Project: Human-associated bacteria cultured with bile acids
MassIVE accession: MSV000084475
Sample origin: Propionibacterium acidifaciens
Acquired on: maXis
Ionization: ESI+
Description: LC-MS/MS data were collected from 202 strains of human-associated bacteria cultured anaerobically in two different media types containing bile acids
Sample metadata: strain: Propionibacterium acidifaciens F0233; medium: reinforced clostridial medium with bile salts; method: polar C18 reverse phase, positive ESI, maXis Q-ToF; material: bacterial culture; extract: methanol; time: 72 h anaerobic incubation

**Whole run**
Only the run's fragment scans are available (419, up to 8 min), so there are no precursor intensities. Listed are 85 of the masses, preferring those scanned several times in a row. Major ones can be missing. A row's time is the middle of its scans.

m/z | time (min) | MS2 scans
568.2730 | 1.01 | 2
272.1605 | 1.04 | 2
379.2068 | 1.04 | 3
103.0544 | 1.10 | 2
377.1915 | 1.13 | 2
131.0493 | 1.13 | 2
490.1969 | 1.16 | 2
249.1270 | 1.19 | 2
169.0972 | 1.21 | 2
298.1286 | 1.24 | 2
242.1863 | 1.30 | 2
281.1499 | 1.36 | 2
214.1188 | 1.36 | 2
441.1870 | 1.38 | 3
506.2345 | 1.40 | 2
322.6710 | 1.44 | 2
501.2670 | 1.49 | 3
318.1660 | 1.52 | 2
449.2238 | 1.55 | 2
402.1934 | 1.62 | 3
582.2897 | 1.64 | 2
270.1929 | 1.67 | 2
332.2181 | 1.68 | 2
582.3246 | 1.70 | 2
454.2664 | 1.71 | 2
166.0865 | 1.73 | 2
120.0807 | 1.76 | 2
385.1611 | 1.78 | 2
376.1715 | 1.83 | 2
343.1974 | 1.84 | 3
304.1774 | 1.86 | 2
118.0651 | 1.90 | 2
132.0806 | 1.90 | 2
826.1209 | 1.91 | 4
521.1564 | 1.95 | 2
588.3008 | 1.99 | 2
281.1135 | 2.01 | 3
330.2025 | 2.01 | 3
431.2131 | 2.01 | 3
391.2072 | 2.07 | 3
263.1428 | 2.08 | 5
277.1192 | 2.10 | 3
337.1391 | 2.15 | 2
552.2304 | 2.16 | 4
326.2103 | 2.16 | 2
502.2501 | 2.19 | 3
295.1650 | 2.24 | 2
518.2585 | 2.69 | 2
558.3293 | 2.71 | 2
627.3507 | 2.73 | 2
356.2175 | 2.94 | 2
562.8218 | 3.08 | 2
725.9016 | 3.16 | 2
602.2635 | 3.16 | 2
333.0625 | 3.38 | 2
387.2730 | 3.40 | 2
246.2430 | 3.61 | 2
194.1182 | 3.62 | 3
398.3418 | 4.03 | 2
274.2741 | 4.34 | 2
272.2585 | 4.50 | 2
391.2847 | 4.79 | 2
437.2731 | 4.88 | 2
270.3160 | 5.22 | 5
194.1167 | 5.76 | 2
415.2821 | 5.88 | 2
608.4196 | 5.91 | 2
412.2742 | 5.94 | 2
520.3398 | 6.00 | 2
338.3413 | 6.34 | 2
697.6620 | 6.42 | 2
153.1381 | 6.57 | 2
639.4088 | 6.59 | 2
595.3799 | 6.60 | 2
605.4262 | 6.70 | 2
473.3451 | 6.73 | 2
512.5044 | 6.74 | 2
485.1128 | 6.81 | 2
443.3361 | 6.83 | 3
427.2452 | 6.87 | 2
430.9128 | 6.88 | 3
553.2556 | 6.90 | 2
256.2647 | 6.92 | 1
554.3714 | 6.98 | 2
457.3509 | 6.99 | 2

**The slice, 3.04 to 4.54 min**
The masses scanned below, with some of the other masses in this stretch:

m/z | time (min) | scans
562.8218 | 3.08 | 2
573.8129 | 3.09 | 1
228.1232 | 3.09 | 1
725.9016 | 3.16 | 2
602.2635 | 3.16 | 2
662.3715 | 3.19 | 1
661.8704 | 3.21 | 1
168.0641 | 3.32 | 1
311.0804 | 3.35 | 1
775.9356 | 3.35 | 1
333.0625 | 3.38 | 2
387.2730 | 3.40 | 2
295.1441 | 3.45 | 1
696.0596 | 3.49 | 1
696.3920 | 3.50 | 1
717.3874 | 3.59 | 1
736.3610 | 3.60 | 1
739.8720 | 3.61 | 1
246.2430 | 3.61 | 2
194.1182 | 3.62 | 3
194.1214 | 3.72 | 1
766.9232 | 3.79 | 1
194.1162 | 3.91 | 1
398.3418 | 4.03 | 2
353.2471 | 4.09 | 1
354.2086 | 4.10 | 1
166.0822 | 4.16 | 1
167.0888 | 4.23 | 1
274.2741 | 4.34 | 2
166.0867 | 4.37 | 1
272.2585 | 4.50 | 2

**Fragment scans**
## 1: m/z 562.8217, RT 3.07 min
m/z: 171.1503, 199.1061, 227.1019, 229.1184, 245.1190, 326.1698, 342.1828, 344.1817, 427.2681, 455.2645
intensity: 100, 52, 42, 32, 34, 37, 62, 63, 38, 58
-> No annotation.

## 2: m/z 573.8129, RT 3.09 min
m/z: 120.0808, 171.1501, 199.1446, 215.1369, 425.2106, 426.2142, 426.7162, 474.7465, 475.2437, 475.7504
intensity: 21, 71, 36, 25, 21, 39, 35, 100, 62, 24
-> By mass alone: 171.1501 C9H19N2O+, 120.0808 C8H10N+.

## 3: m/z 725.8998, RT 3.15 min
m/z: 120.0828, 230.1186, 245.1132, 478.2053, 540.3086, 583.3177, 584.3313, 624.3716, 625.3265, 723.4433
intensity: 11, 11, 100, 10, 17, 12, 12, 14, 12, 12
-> No annotation.

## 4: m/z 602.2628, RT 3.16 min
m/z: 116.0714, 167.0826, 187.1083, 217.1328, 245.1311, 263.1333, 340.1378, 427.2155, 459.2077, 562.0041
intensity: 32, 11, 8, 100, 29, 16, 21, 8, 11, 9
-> Likely formula C29H39N5O7S ([M+H]+, ion C29H40N5O7S+). A better scan would help confirm this.
Structure candidates for C29H39N5O7S [M+H]+, most likely first: CSCCC(NC(=O)C1CCC(=O)N1)C(=O)N1CCCC1C(=O)NC(Cc1ccccc1)C(=O)N1CCCC1C(=O)O (in silico) (18%); not listed (82%)
Peak assignments: 116.0714: C5H10NO2+; 187.1083: C8H15N2O3+; 217.1328: C13H17N2O+; 263.1333: C13H19N4S+

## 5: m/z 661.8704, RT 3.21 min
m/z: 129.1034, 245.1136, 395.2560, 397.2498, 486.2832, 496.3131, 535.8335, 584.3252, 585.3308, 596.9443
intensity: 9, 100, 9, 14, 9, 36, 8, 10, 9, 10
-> Unknown.

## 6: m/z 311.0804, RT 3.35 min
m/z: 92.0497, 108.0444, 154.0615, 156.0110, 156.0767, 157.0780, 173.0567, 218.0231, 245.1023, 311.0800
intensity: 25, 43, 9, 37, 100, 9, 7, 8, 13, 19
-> Sulfadimethoxine, C12H14N4O4S, [M+H]+, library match (level 2). SMILES Nc1ccc(S(=O)(=O)Nc2cc(OC)nc(OC)n2)cc1 The isomer Sulfadoxine (COc1ncnc(NS(=O)(=O)c2ccc(N)cc2)c1OC) fits about as well. (Benzenoids > Benzene and substituted derivatives).
Peak assignments: 92.0497: C6H6N+; 108.0444: C6H6NO+; 154.0615: C6H8N3O2+; 156.0110: C6H6NO2S+; 156.0767: C6H10N3O2+; 173.0567: C6H9N2O4+; 218.0231: C6H8N3O4S+ loss of C6H7N; 245.1023: C12H13N4O2+ loss of H2O2S; 311.0800: C12H15N4O4S+ precursor

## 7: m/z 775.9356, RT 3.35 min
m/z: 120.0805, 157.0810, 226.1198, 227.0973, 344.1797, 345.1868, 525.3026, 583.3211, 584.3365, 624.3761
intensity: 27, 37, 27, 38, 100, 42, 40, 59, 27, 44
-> By mass alone: 120.0805 C8H10N+.

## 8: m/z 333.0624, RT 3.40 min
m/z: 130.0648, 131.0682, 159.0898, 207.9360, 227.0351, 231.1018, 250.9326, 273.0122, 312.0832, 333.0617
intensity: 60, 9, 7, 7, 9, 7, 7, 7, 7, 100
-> Elutes with scan 6, and together they fit one molecule, C12H14N4O4S, as [M+H]+ there and [M+Na]+ here. Without that clue: By mass alone: 130.0648 C9H8N+.

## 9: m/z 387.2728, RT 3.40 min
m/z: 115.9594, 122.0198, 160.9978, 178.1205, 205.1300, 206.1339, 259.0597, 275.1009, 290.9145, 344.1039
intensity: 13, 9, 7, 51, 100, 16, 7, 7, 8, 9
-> Composition C20H36N4NaO2+; not identified further. A better scan would help confirm this.
Peak assignments: 178.1205: C9H17NNaO+; 205.1300: C10H18N2NaO+

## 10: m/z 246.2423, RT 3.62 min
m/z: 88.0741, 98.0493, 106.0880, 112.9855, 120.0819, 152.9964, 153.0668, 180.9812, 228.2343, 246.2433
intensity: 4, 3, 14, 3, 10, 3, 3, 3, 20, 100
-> Best ion formula, uncertain: C14H32NO2+.

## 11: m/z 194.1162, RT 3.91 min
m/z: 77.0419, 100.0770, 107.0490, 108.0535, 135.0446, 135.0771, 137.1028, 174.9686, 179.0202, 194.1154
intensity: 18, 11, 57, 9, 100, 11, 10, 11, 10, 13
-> Composition C11H16NO2+; not identified further. A better scan would help confirm this.
Structure candidates, most likely first: (4-carboxyphenyl)methyl-trimethylazanium, C[N+](C)(C)Cc1ccc(C(=O)O)cc1 as [M]+ (13%); 2-phenyl-2-(trimethylazaniumyl)acetate, C[N+](C)(C)C(C(=O)[O-])c1ccccc1 as [M+H]+ (3%); C[N+](C)(C)CC(=O)c1ccc(O)cc1 as [M]+ (in silico) (3%); not listed (81%)
Peak assignments: 107.0490: C7H7O+ loss of C4H9NO; 135.0446: C8H7O2+ loss of C3H9N; 194.1154: C11H16NO2+ precursor

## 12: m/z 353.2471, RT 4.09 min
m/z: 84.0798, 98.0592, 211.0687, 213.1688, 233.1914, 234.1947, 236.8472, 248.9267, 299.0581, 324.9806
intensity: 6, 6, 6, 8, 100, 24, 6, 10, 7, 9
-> Best ion formula, uncertain: C24H33O2+. A better scan would help confirm this.
Structure candidates for C24H32O2 [M+H]+, most likely first: Quinbolone, CC12C=CC(=O)C=C1CCC1C2CCC2(C)C(OC3=CCCC3)CCC12 (18%); not listed (82%)
Peak assignments: 233.1914: C16H25O+

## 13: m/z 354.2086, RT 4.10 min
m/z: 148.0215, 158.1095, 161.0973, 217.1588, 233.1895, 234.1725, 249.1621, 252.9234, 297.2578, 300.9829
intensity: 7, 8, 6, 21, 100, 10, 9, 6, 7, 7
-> Best ion formula, uncertain: C22H28NO3+. A better scan would help confirm this.
Peak assignments: 217.1588: C15H21O+; 233.1895: C16H25O+

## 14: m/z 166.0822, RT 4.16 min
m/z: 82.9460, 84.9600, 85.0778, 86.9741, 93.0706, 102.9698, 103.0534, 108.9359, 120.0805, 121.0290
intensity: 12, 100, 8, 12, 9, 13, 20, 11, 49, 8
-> By mass alone: 93.0706 C7H9+.

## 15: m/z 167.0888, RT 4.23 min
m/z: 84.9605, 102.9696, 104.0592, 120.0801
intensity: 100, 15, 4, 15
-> Best ion formula, uncertain: C9H12NO2+. What was isolated is the M+1 isotope of that ion.

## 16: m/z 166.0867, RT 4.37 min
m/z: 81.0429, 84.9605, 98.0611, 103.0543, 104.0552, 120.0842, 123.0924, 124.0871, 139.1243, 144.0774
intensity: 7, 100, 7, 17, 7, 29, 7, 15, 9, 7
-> Composition C9H12NO2+; not identified further. A better scan would help confirm this. Much of the strong signal is not assigned to this ion.

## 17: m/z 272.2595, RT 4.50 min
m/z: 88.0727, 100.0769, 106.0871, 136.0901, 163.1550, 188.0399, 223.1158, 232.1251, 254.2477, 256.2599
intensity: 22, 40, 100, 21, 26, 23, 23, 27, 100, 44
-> Best ion formula, uncertain: C16H34NO2+. Much of the strong signal is not assigned to this ion.

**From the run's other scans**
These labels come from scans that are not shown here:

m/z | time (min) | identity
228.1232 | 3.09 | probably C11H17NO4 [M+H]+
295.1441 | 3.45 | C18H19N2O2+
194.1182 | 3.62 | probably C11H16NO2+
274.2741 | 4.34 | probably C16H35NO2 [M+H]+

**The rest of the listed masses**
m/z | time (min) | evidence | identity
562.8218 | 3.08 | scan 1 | unknown
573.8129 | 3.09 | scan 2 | unknown
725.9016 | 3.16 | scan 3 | unknown
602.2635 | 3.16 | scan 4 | probably C29H39N5O7S [M+H]+
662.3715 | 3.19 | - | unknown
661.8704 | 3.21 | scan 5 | unknown
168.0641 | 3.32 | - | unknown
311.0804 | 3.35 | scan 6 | putatively Sulfadimethoxine or an isomer, C12H14N4O4S [M+H]+, often an added standard
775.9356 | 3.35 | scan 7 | unknown
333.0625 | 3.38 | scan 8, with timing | probably [M+Na]+ of the molecule that gives 311.0804 (putatively Sulfadimethoxine or an isomer), often an added standard
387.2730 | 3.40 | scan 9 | probably C20H36N4NaO2+
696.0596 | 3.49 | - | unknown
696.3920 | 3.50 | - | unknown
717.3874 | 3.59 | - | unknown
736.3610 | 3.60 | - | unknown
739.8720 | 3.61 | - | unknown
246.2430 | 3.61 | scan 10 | tentatively C14H32NO2+
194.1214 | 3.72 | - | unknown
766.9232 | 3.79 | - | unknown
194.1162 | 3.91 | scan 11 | probably C11H16NO2+
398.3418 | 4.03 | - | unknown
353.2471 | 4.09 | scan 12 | tentatively C24H33O2+
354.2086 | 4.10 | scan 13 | tentatively C22H28NO3+
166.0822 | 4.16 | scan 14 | unknown
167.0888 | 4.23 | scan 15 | perhaps an isotope peak of C9H12NO2+
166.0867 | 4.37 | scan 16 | probably C9H12NO2+ (the spectrum may be mixed)
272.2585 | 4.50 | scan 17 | tentatively C16H34NO2+ (the spectrum may be mixed)

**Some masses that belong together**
- At 3.35 min, 2 masses probably come from one molecule, putatively Sulfadimethoxine or an isomer (C12H14N4O4S), often an added standard: 311.0804 [M+H]+ and 333.0625 [M+Na]+.